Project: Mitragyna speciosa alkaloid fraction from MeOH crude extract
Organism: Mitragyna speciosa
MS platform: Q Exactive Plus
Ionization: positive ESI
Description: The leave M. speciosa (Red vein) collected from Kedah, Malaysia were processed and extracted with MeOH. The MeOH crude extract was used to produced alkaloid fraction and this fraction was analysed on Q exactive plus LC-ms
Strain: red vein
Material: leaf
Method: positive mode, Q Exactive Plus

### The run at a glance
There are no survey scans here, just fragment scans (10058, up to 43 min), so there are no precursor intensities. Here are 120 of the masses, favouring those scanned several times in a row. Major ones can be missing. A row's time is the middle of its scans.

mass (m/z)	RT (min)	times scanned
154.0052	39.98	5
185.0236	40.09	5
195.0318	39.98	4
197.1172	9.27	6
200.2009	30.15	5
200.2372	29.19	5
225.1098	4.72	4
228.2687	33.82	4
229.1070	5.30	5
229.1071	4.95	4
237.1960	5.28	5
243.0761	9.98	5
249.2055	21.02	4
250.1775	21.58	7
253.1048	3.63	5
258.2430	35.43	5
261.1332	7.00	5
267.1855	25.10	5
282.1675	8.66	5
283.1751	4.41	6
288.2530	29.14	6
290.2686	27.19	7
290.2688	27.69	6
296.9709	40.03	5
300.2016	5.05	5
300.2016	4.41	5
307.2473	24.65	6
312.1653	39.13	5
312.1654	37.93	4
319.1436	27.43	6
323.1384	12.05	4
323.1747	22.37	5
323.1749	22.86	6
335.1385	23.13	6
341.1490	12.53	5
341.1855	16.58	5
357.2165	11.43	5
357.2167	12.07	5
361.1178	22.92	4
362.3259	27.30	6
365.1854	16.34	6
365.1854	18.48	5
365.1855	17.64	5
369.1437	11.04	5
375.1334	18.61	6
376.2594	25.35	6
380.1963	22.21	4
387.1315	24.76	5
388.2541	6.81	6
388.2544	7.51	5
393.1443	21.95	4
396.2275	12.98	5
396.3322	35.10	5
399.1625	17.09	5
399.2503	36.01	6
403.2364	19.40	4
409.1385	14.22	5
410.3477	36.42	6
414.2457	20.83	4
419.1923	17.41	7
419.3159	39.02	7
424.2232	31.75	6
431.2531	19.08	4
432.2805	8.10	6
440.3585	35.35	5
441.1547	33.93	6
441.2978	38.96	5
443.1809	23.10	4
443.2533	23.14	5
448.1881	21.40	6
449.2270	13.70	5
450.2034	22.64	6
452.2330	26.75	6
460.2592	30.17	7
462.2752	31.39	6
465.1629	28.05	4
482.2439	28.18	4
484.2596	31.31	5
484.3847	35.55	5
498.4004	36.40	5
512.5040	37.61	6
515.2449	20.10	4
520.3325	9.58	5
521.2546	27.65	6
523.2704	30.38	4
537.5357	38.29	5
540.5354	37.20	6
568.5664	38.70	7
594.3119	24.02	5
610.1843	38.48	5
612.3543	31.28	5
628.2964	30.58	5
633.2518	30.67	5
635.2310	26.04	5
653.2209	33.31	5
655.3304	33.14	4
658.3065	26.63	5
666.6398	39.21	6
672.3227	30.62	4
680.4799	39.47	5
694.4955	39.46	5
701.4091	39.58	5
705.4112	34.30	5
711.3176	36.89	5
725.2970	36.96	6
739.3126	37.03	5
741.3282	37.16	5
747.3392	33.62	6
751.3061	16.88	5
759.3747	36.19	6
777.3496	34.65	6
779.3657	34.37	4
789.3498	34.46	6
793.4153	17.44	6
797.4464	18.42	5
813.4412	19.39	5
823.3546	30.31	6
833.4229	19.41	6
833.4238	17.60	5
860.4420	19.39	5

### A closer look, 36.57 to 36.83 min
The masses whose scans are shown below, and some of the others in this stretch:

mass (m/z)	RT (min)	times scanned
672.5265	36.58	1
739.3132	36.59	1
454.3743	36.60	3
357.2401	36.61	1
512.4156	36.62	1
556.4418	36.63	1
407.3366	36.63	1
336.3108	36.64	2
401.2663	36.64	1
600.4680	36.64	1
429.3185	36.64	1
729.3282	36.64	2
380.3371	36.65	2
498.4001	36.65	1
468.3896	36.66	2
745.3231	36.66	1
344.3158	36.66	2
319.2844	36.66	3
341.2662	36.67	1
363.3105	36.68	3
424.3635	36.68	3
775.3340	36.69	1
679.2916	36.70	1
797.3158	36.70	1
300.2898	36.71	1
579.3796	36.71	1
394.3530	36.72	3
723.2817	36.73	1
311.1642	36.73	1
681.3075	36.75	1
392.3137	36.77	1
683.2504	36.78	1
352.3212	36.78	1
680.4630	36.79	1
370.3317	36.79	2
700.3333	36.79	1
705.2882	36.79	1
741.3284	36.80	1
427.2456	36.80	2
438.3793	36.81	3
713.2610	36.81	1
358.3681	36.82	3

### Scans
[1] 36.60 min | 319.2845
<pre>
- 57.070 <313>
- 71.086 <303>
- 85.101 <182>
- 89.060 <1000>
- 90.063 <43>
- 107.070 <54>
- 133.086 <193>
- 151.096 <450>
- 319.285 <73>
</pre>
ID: Composition C18H39O4+; not identified further. Confidence 1.00. Likely class: Organooxygen compounds.
Peak formulas, by exact mass: m/z 319.285 C18H39O4+ precursor | m/z 151.096 C6H15O4+ loss of C12H24 | m/z 107.070 C4H11O3+ | m/z 85.101 C6H13+ | m/z 71.086 C5H11+ | m/z 57.070 C4H9+

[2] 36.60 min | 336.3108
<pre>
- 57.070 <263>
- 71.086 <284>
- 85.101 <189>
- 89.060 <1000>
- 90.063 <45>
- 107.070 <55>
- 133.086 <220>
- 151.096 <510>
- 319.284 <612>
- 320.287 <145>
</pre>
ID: Tentatively Triethylene Glycol Monododecyl Ether, CCCCCCCCCCCCOCCOCCOCCO or a related isomer (C18H38O4, [M+NH4]+). Confidence 0.52. Likely class: Organooxygen compounds.
Peak formulas, by exact mass: m/z 319.284 C18H39O4+ loss of NH3 | m/z 151.096 C6H15O4+ loss of C12H27N | m/z 107.070 C4H11O3+ | m/z 85.101 C6H13+ | m/z 71.086 C5H11+ | m/z 57.070 C4H9+

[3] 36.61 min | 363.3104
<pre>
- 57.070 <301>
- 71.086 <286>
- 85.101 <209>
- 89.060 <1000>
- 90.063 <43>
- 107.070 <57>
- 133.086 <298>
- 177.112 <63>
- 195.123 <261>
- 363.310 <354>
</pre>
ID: [M+H]+, C20H42O5, CCCCCCCCCCCCOCCOCCOCCOCCO, 3,6,9,12-Tetraoxatetracosan-1-ol [level 2] Chain isomers are possible.
Peak formulas, by exact mass: m/z 363.310 C20H43O5+ precursor | m/z 195.123 C8H19O5+ loss of C12H24 | m/z 107.070 C4H11O3+ | m/z 85.101 C6H13+ | m/z 71.086 C5H11+ | m/z 57.070 C4H9+

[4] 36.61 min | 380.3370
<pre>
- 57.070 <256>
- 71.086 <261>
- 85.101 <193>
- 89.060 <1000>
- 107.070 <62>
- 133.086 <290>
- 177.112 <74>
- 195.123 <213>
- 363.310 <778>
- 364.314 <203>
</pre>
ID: Comes out with scan 3, and together they fit one molecule, C20H42O5, as [M+H]+ there and [M+NH4]+ here. Tentatively 3,6,9,12-Tetraoxatetracosan-1-ol, CCCCCCCCCCCCOCCOCCOCCOCCO or a related isomer (C20H42O5, [M+NH4]+). Confidence 0.51. Likely class: Organooxygen compounds.
Peak formulas, by exact mass: m/z 363.310 C20H43O5+ loss of NH3 | m/z 195.123 C8H19O5+ loss of C12H27N | m/z 107.070 C4H11O3+ | m/z 85.101 C6H13+ | m/z 71.086 C5H11+ | m/z 57.070 C4H9+

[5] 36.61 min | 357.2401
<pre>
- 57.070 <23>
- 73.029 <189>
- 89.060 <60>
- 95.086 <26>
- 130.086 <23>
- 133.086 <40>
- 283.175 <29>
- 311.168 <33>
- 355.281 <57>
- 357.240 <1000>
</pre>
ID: Appears at about the same time as scan 2, and together they fit one molecule, C18H38O4, as [M+NH4]+ there and [M+K]+ here. [M+K]+ of C18H38O4; probably Triethylene Glycol Monododecyl Ether, CCCCCCCCCCCCOCCOCCOCCO or a near isomer. Confidence 0.70. Likely class: Organooxygen compounds. Another ion of the same compound would help confirm this.
Peak formulas, by exact mass: m/z 357.240 C18H38KO4+ precursor | m/z 95.086 C7H11+ | m/z 73.029 C3H5O2+ | m/z 57.070 C4H9+

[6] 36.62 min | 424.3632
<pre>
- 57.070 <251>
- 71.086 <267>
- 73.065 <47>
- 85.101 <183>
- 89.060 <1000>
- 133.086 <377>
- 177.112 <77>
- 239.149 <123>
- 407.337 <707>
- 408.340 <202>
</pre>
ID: [M+NH4]+ of C22H46O6; probably Laureth-5, CCCCCCCCCCCCOCCOCCOCCOCCOCCO or a near isomer. Confidence 0.86. Likely class: Organooxygen compounds.
Possible structures for C22H46O6 [M+NH4]+ (probability): Laureth-5, CCCCCCCCCCCCOCCOCCOCCOCCOCCO 45% | not listed 55%
Peak formulas, by exact mass: m/z 407.337 C22H47O6+ loss of NH3 | m/z 239.149 C10H23O6+ loss of C12H27N | m/z 85.101 C6H13+ | m/z 73.065 C4H9O+ | m/z 71.086 C5H11+ | m/z 57.070 C4H9+

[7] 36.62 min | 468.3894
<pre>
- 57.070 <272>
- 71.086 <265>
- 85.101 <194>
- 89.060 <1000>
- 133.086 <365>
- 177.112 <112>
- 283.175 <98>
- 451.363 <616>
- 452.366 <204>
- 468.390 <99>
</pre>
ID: Tentatively Hexaethylene glycol monododecyl ether, CCCCCCCCCCCCOCCOCCOCCOCCOCCOCCO or a related isomer (C24H50O7, [M+NH4]+). Confidence 0.53. Likely class: Organooxygen compounds.
Possible structures for C24H50O7 [M+NH4]+ (probability): Hexaethylene glycol monododecyl ether, CCCCCCCCCCCCOCCOCCOCCOCCOCCOCCO 34% | not listed 66%
Peak formulas, by exact mass: m/z 468.390 C24H54NO7+ precursor | m/z 451.363 C24H51O7+ loss of NH3 | m/z 283.175 C12H27O7+ loss of C12H27N | m/z 85.101 C6H13+ | m/z 71.086 C5H11+ | m/z 57.070 C4H9+

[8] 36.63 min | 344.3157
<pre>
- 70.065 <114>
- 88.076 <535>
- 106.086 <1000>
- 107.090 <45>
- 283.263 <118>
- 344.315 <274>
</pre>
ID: [M+H]+ of C20H41NO3; probably N,N-bis(2-hydroxyethyl)hexadecanamide, CCCCCCCCCCCCCCCC(=O)N(CCO)CCO or a near isomer. Confidence 0.78. Likely class: Fatty Acyls.
Peak formulas, by exact mass: m/z 344.315 C20H42NO3+ precursor | m/z 283.263 C18H35O2+ loss of C2H7NO | m/z 106.086 C4H12NO2+ | m/z 88.076 C4H10NO+ | m/z 70.065 C4H8N+

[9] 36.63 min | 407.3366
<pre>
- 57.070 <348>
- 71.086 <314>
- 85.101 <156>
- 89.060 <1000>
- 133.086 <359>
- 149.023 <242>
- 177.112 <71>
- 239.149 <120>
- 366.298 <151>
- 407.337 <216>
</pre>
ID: Appears at about the same time as scan 6, and the two masses fit one molecule, C22H46O6, as [M+NH4]+ there and [M+H]+ here. That would make the ion C22H47O6+.
Peak formulas, by exact mass: m/z 407.337 C22H47O6+ precursor | m/z 239.149 C10H23O6+ loss of C12H24 | m/z 85.101 C6H13+ | m/z 71.086 C5H11+ | m/z 57.070 C4H9+

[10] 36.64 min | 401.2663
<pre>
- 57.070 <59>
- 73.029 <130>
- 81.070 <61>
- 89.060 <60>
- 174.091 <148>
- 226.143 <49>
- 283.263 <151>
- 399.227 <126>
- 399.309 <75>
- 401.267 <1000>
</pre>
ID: Elutes with scan 3, and the two masses fit one molecule, C20H42O5, as [M+H]+ there and [M+K]+ here. [M+K]+ of C20H42O5; probably 3,6,9,12-Tetraoxatetracosan-1-ol, CCCCCCCCCCCCOCCOCCOCCOCCO or a near isomer. Confidence 0.77. Likely class: Organooxygen compounds. Another ion of the same compound would help confirm this.
Peak formulas, by exact mass: m/z 401.267 C20H42KO5+ precursor | m/z 283.263 C18H35O2+ | m/z 81.070 C6H9+ | m/z 73.029 C3H5O2+ | m/z 57.070 C4H9+

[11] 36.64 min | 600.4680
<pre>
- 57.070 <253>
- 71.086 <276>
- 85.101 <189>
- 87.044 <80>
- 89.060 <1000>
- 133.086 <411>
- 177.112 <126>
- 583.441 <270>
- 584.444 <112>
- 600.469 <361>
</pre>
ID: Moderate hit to Polidocanol, CCCCCCCCCCCCOCCOCCOCCOCCOCCOCCOCCOCCOCCO; C30H62O10 as [M+NH4]+. The formula is firmer than the structure. Branching and double-bond position are not determined by this spectrum. (Organooxygen compounds).
Peak formulas, by exact mass: m/z 600.469 C30H66NO10+ precursor | m/z 583.441 C30H63O10+ loss of NH3 | m/z 177.112 C8H17O4+ | m/z 133.086 C6H13O3+ | m/z 89.060 C4H9O2+ | m/z 85.101 C6H13+ | m/z 71.086 C5H11+ | m/z 57.070 C4H9+

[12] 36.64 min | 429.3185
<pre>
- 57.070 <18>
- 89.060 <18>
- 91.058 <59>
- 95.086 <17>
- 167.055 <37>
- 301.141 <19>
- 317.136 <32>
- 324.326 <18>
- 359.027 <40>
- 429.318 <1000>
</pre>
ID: Elutes with scan 6, and the two masses fit one molecule, C22H46O6, as [M+NH4]+ there and [M+Na]+ here. That would make the ion C22H46NaO6+.

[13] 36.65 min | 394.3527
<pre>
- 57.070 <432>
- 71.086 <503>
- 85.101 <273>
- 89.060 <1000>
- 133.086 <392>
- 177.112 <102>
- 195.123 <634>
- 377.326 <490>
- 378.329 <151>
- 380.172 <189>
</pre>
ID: C21H48NO5+; most likely C21H44O5 as [M+NH4]+. No structure assigned. Confidence 0.97. Likely class: Organooxygen compounds.
Peak formulas, by exact mass: m/z 377.326 C21H45O5+ loss of NH3 | m/z 195.123 C8H19O5+ loss of C13H29N | m/z 85.101 C6H13+ | m/z 71.086 C5H11+ | m/z 57.070 C4H9+

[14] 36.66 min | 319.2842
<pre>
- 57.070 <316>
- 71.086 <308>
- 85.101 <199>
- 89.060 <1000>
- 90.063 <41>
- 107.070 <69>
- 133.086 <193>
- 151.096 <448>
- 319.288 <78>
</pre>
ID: Appears at about the same time as scan 5, and the two masses fit one molecule, C18H38O4, as [M+K]+ there and [M+H]+ here. So this ion is probably C18H39O4+.
Peak formulas, by exact mass: m/z 319.288 C18H39O4+ precursor | m/z 151.096 C6H15O4+ loss of C12H24 | m/z 107.070 C4H11O3+ | m/z 85.101 C6H13+ | m/z 71.086 C5H11+ | m/z 57.070 C4H9+

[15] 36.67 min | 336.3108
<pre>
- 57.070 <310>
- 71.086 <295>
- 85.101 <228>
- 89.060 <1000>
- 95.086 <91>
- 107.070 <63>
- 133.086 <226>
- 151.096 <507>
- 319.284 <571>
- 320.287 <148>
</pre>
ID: Elutes with scan 5, and together they fit one molecule, C18H38O4, as [M+K]+ there and [M+NH4]+ here. Tentatively Triethylene Glycol Monododecyl Ether, CCCCCCCCCCCCOCCOCCOCCO or a related isomer (C18H38O4, [M+NH4]+). Confidence 0.52. Likely class: Organooxygen compounds.
Peak formulas, by exact mass: m/z 319.284 C18H39O4+ loss of NH3 | m/z 151.096 C6H15O4+ loss of C12H27N | m/z 107.070 C4H11O3+ | m/z 95.086 C7H11+ | m/z 85.101 C6H13+ | m/z 71.086 C5H11+ | m/z 57.070 C4H9+

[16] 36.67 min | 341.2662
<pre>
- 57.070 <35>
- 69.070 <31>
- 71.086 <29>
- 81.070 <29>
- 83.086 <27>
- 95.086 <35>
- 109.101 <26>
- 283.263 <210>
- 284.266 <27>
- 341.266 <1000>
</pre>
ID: Appears at about the same time as scan 5, and the two masses fit one molecule, C18H38O4, as [M+K]+ there and [M+Na]+ here. [M+Na]+ of C18H38O4; probably Triethylene Glycol Monododecyl Ether, CCCCCCCCCCCCOCCOCCOCCO or a near isomer. Confidence 0.73. Likely class: Organooxygen compounds. Another ion of the same compound would help confirm this.
Peak formulas, by exact mass: m/z 341.266 C18H38NaO4+ precursor | m/z 283.263 C18H35O2+ | m/z 109.101 C8H13+ | m/z 95.086 C7H11+ | m/z 83.086 C6H11+ | m/z 81.070 C6H9+ | m/z 71.086 C5H11+ | m/z 69.070 C5H9+ | m/z 57.070 C4H9+

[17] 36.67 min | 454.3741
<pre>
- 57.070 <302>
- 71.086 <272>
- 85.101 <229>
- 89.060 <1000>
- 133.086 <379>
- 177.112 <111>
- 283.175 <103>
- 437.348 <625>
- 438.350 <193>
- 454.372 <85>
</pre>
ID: Tentatively CCCCCCCCCCCOCCOCCOCCOCCOCCOCCO or a related isomer (C23H48O7, [M+NH4]+). Confidence 0.65. Likely class: Organooxygen compounds.
Peak formulas, by exact mass: m/z 454.372 C23H52NO7+ precursor | m/z 437.348 C23H49O7+ loss of NH3 | m/z 283.175 C12H27O7+ loss of C11H25N | m/z 177.112 C8H17O4+ | m/z 133.086 C6H13O3+ | m/z 89.060 C4H9O2+ | m/z 85.101 C6H13+ | m/z 71.086 C5H11+ | m/z 57.070 C4H9+

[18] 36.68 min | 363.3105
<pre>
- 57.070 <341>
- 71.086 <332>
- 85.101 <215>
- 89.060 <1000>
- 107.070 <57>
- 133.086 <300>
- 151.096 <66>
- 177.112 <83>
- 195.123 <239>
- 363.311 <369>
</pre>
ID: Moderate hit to 3,6,9,12-Tetraoxatetracosan-1-ol, CCCCCCCCCCCCOCCOCCOCCOCCO; C20H42O5 as [M+H]+. The formula is firmer than the structure. The spectrum does not place double bonds or branches.
Peak formulas, by exact mass: m/z 363.311 C20H43O5+ precursor | m/z 195.123 C8H19O5+ loss of C12H24 | m/z 151.096 C6H15O4+ | m/z 107.070 C4H11O3+ | m/z 85.101 C6H13+ | m/z 71.086 C5H11+ | m/z 57.070 C4H9+

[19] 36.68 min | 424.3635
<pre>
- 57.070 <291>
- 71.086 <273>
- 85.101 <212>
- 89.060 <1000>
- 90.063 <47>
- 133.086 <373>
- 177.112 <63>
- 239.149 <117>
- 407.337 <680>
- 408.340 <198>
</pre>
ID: [M+NH4]+ of C22H46O6; probably Laureth-5, CCCCCCCCCCCCOCCOCCOCCOCCOCCO or a near isomer. Confidence 0.85. Likely class: Organooxygen compounds.
Possible structures for C22H46O6 [M+NH4]+ (probability): Laureth-5, CCCCCCCCCCCCOCCOCCOCCOCCOCCO 44% | not listed 56%
Peak formulas, by exact mass: m/z 407.337 C22H47O6+ loss of NH3 | m/z 239.149 C10H23O6+ loss of C12H27N | m/z 85.101 C6H13+ | m/z 71.086 C5H11+ | m/z 57.070 C4H9+

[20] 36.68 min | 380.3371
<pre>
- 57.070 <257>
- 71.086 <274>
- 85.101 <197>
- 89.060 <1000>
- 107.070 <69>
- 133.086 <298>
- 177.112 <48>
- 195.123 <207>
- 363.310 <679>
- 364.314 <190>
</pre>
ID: Elutes with scan 3, and together they fit one molecule, C20H42O5, as [M+H]+ there and [M+NH4]+ here. Tentatively 3,6,9,12-Tetraoxatetracosan-1-ol, CCCCCCCCCCCCOCCOCCOCCOCCO or a related isomer (C20H42O5, [M+NH4]+). Confidence 0.50. Likely class: Organooxygen compounds.
Peak formulas, by exact mass: m/z 363.310 C20H43O5+ loss of NH3 | m/z 195.123 C8H19O5+ loss of C12H27N | m/z 107.070 C4H11O3+ | m/z 85.101 C6H13+ | m/z 71.086 C5H11+ | m/z 57.070 C4H9+

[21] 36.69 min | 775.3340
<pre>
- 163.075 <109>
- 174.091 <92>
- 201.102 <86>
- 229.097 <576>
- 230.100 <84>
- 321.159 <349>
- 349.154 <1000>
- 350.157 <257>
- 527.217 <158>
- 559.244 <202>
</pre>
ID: Best ion formula, uncertain: C44H47N4O9+. Confidence 0.81.
Possible structures for C44H46N4O9 [M+H]+ (probability): COC(=O)C1Cc2c([nH]c3ccccc23)C2CCC3(OCCOC(=O)C4(O)Cc5c([nH]c6ccccc56)C5CCC6(OC)C=CC(=O)CC6N54)C=CC(=O)CC3N12 13% | not listed 87%
Peak formulas, by exact mass: m/z 559.244 C32H35N2O7+ | m/z 527.217 C31H31N2O6+ | m/z 349.154 C21H21N2O3+ | m/z 321.159 C20H21N2O2+ | m/z 229.097 C13H13N2O2+ | m/z 201.102 C12H13N2O+ | m/z 174.091 C11H12NO+ | m/z 163.075 C10H11O2+

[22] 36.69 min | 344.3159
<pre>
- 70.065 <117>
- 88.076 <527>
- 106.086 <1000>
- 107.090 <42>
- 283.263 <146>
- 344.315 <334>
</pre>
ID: [M+H]+ of C20H41NO3; probably N,N-bis(2-hydroxyethyl)hexadecanamide, CCCCCCCCCCCCCCCC(=O)N(CCO)CCO or a near isomer. Confidence 0.78. Likely class: Fatty Acyls.
Peak formulas, by exact mass: m/z 344.315 C20H42NO3+ precursor | m/z 283.263 C18H35O2+ loss of C2H7NO | m/z 106.086 C4H12NO2+ | m/z 88.076 C4H10NO+ | m/z 70.065 C4H8N+

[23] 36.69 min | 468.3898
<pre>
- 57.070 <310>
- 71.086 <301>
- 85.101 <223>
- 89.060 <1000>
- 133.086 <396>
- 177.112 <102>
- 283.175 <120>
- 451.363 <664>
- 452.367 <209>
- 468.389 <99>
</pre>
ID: Tentatively Hexaethylene glycol monododecyl ether, CCCCCCCCCCCCOCCOCCOCCOCCOCCOCCO or a related isomer (C24H50O7, [M+NH4]+). Confidence 0.53. Likely class: Organooxygen compounds.
Possible structures for C24H50O7 [M+NH4]+ (probability): Hexaethylene glycol monododecyl ether, CCCCCCCCCCCCOCCOCCOCCOCCOCCOCCO 34% | not listed 66%
Peak formulas, by exact mass: m/z 468.389 C24H54NO7+ precursor | m/z 451.363 C24H51O7+ loss of NH3 | m/z 283.175 C12H27O7+ loss of C12H27N | m/z 85.101 C6H13+ | m/z 71.086 C5H11+ | m/z 57.070 C4H9+

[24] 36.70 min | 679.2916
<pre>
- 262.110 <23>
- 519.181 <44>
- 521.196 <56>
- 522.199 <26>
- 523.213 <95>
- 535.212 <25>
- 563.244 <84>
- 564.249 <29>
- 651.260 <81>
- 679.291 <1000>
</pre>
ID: Mass differences fit C2H4 to 651.260. Ranked ion formulas (unconfirmed): C29H47N2O16+, score 0.14. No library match.

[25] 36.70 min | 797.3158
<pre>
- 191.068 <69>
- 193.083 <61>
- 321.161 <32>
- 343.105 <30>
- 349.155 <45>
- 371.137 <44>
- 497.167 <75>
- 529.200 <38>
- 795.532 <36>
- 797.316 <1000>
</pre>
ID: Best ion formula, uncertain: C44H46N4NaO9+. Another ion of the same compound would help confirm this. Confidence 0.80.
Peak formulas, by exact mass: m/z 797.316 C44H46N4NaO9+ precursor | m/z 193.083 C9H14NaO3+ | m/z 191.068 C9H12NaO3+

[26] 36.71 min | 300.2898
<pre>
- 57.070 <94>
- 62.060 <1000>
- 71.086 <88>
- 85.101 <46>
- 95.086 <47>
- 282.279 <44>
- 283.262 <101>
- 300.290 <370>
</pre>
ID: Neutral formula C18H37NO2 ([M+H]+); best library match Palmitoylethanolamide, SMILES CCCCCCCCCCCCCCCC(=O)NCCO. Shorthand NAE 16:0. Chain, branch and double-bond positions are not determined. (Organic acids and derivatives / Carboximidic acids and derivatives).
Peak formulas, by exact mass: m/z 300.290 C18H38NO2+ precursor | m/z 283.262 C18H35O2+ loss of NH3 | m/z 282.279 C18H36NO+ loss of H2O | m/z 95.086 C7H11+ | m/z 85.101 C6H13+ | m/z 71.086 C5H11+ | m/z 62.060 C2H8NO+ | m/z 57.070 C4H9+

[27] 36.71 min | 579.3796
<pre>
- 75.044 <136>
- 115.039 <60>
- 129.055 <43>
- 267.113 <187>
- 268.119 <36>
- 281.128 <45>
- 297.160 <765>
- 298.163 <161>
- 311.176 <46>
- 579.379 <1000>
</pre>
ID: Low-mass fragments fit 115.039 C5H7O3+, 75.044 C3H7O2+. Ranked ion formulas (unconfirmed): C35H51N2O5+, score 0.33. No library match.

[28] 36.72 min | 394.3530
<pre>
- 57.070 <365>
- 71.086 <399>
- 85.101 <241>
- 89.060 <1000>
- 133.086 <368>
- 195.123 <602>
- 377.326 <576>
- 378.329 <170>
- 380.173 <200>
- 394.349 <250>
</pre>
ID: C21H48NO5+; most likely C21H44O5 as [M+NH4]+. No structure assigned. Confidence 0.97. Likely class: Organooxygen compounds.
Peak formulas, by exact mass: m/z 394.349 C21H48NO5+ precursor | m/z 377.326 C21H45O5+ loss of NH3 | m/z 195.123 C8H19O5+ loss of C13H29N | m/z 85.101 C6H13+ | m/z 71.086 C5H11+ | m/z 57.070 C4H9+

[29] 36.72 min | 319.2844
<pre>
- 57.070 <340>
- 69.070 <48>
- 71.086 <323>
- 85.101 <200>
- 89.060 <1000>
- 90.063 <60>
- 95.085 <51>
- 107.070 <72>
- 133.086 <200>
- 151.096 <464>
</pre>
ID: Elutes with scan 5, and together they fit one molecule, C18H38O4, as [M+K]+ there and [M+H]+ here. The ion is then C18H39O4+.
Peak formulas, by exact mass: m/z 151.096 C6H15O4+ loss of C12H24 | m/z 107.070 C4H11O3+ | m/z 95.085 C7H11+ | m/z 85.101 C6H13+ | m/z 71.086 C5H11+ | m/z 69.070 C5H9+ | m/z 57.070 C4H9+

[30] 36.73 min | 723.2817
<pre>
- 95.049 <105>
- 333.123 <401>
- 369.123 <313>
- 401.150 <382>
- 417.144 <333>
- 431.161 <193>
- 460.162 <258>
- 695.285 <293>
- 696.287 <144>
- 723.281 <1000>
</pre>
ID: Mass differences fit CO to 695.285. No formula scored well. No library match.

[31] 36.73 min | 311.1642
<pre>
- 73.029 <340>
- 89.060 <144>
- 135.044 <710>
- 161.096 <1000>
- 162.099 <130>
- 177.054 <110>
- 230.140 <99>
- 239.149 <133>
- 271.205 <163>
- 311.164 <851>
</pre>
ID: [M+H]+ of C20H22O3: Avobenzone, COc1ccc(C(=O)CC(=O)c2ccc(C(C)(C)C)cc2)cc1. Confidence 0.95. Likely class: Linear 1,3-diarylpropanoids.
Possible structures for C20H22O3 [M+H]+ (probability): Avobenzone, COc1ccc(C(=O)CC(=O)c2ccc(C(C)(C)C)cc2)cc1 95% | not listed 5%
Peak formulas, by exact mass: m/z 311.164 C20H23O3+ precursor | m/z 177.054 C10H9O3+ from *C(=O)CC(=O)c1ccc(OC)cc1 | m/z 161.096 C11H13O+ from *C(=O)c1ccc(C(C)(C)C)cc1 | m/z 135.044 C8H7O2+ methylenedioxybenzyl or methoxybenzoyl | m/z 73.029 C3H5O2+

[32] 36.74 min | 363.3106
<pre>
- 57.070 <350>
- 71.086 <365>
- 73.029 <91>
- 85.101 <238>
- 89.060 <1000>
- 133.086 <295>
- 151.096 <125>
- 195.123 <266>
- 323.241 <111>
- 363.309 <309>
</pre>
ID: Formula C20H42O5, ion [M+H]+. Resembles 3,6,9,12-Tetraoxatetracosan-1-ol (CCCCCCCCCCCCOCCOCCOCCOCCO) but not peak for peak; possibly an isomer. Branching and double-bond position are not determined by this spectrum.
Peak formulas, by exact mass: m/z 363.309 C20H43O5+ precursor | m/z 195.123 C8H19O5+ loss of C12H24 | m/z 151.096 C6H15O4+ | m/z 85.101 C6H13+ | m/z 71.086 C5H11+ | m/z 57.070 C4H9+

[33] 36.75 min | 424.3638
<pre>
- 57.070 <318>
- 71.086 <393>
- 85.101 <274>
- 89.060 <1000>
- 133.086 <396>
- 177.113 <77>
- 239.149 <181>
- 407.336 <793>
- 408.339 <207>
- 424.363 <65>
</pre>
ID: [M+NH4]+ of C22H46O6; probably Laureth-5, CCCCCCCCCCCCOCCOCCOCCOCCOCCO or a near isomer. Confidence 0.84. Likely class: Organooxygen compounds.
Possible structures for C22H46O6 [M+NH4]+ (probability): Laureth-5, CCCCCCCCCCCCOCCOCCOCCOCCOCCO 44% | not listed 56%
Peak formulas, by exact mass: m/z 424.363 C22H50NO6+ precursor | m/z 407.336 C22H47O6+ loss of NH3 | m/z 239.149 C10H23O6+ loss of C12H27N | m/z 85.101 C6H13+ | m/z 71.086 C5H11+ | m/z 57.070 C4H9+

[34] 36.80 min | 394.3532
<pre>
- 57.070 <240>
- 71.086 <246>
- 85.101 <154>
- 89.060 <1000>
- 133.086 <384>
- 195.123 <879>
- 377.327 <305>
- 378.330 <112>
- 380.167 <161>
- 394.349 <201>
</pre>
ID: C21H48NO5+; most likely C21H44O5 as [M+NH4]+. No structure assigned. Confidence 0.96. Likely class: Organooxygen compounds.
Peak formulas, by exact mass: m/z 394.349 C21H48NO5+ precursor | m/z 377.327 C21H45O5+ loss of NH3 | m/z 195.123 C8H19O5+ loss of C13H29N | m/z 85.101 C6H13+ | m/z 71.086 C5H11+ | m/z 57.070 C4H9+

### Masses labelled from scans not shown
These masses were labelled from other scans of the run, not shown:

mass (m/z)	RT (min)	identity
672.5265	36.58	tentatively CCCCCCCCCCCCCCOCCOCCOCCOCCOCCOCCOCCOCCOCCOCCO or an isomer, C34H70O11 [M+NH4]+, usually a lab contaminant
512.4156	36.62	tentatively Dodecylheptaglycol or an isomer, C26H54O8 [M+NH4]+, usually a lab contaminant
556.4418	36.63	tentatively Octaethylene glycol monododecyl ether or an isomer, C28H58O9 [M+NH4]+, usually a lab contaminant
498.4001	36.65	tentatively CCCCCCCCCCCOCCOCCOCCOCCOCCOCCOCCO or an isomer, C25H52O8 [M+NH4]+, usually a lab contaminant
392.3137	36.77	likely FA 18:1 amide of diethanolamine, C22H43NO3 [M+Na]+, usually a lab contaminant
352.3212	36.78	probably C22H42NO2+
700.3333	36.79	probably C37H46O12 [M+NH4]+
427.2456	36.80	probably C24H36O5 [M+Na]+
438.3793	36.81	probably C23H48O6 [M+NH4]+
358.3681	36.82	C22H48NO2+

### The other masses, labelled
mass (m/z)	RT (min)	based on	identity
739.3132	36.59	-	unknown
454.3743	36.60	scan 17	tentatively CCCCCCCCCCCOCCOCCOCCOCCOCCOCCO or an isomer, C23H48O7 [M+NH4]+, usually a lab contaminant
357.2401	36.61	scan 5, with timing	probably [M+K]+ of the molecule that gives 341.2662 (likely Triethylene Glycol Monododecyl Ether or an isomer), usually a lab contaminant
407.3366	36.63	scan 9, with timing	probably [M+H]+ of the molecule that gives 424.3635 (likely Laureth-5 or an isomer), usually a lab contaminant
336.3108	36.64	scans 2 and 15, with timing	probably [M+NH4]+ of the molecule that gives 341.2662 (likely Triethylene Glycol Monododecyl Ether or an isomer), usually a lab contaminant
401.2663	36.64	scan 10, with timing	probably [M+K]+ of the molecule that gives 363.3105 (putatively 3,6,9,12-Tetraoxatetracosan-1-ol or an isomer), usually a lab contaminant
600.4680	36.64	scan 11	tentatively Polidocanol or an isomer, C30H62O10 [M+NH4]+, usually a lab contaminant
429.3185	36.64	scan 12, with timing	probably [M+Na]+ of the molecule that gives 424.3635 (likely Laureth-5 or an isomer), usually a lab contaminant
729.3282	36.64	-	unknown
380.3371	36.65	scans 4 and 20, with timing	probably [M+NH4]+ of the molecule that gives 363.3105 (putatively 3,6,9,12-Tetraoxatetracosan-1-ol or an isomer), usually a lab contaminant
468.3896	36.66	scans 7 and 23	tentatively Hexaethylene glycol monododecyl ether or an isomer, C24H50O7 [M+NH4]+, usually a lab contaminant
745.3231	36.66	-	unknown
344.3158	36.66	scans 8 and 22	likely N,N-bis(2-hydroxyethyl)hexadecanamide or an isomer, C20H41NO3 [M+H]+, usually a lab contaminant
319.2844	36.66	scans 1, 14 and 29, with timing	probably [M+H]+ of the molecule that gives 341.2662 (likely Triethylene Glycol Monododecyl Ether or an isomer), usually a lab contaminant
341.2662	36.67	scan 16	likely Triethylene Glycol Monododecyl Ether or an isomer, C18H38O4 [M+Na]+, usually a lab contaminant
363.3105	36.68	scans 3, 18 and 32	putatively 3,6,9,12-Tetraoxatetracosan-1-ol or an isomer, C20H42O5 [M+H]+, usually a lab contaminant
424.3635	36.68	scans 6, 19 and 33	likely Laureth-5 or an isomer, C22H46O6 [M+NH4]+, usually a lab contaminant
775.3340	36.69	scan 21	tentatively C44H47N4O9+
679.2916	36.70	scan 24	unknown
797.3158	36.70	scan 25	tentatively C44H46N4NaO9+
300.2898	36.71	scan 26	putatively Palmitoylethanolamide or an isomer, C18H37NO2 [M+H]+
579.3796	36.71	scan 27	unknown
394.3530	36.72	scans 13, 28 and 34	probably C21H44O5 [M+NH4]+
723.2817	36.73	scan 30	unknown
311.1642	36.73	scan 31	Avobenzone, C20H22O3 [M+H]+
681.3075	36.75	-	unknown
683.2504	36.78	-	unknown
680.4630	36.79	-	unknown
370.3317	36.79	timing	probably [M+H]+ of the molecule that gives 392.3137 (likely FA 18:1 amide of diethanolamine), usually a lab contaminant
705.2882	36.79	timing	probably [M+Na]+ of the molecule that gives 700.3333 (C37H46O12)
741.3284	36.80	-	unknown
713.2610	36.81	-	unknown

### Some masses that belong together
- At 36.67 min, 4 masses probably come from one molecule, likely Triethylene Glycol Monododecyl Ether or an isomer (C18H38O4), usually a lab contaminant: 341.2662 [M+Na]+, 319.2844 [M+H]+, 336.3108 [M+NH4]+ and 357.2401 [M+K]+.
- At 36.68 min, 3 masses probably come from one molecule, putatively 3,6,9,12-Tetraoxatetracosan-1-ol or an isomer (C20H42O5), usually a lab contaminant: 363.3105 [M+H]+, 380.3371 [M+NH4]+ and 401.2663 [M+K]+.
- At 36.68 min, 3 masses probably come from one molecule, likely Laureth-5 or an isomer (C22H46O6), usually a lab contaminant: 424.3635 [M+NH4]+, 407.3366 [M+H]+ and 429.3185 [M+Na]+.
- At 36.77 min, 2 masses probably come from one molecule, likely FA 18:1 amide of diethanolamine (C22H43NO3), usually a lab contaminant: 392.3137 [M+Na]+ and 370.3317 [M+H]+.
- At 36.79 min, 2 masses probably come from one molecule, C37H46O12: 700.3333 [M+NH4]+ and 705.2882 [M+Na]+.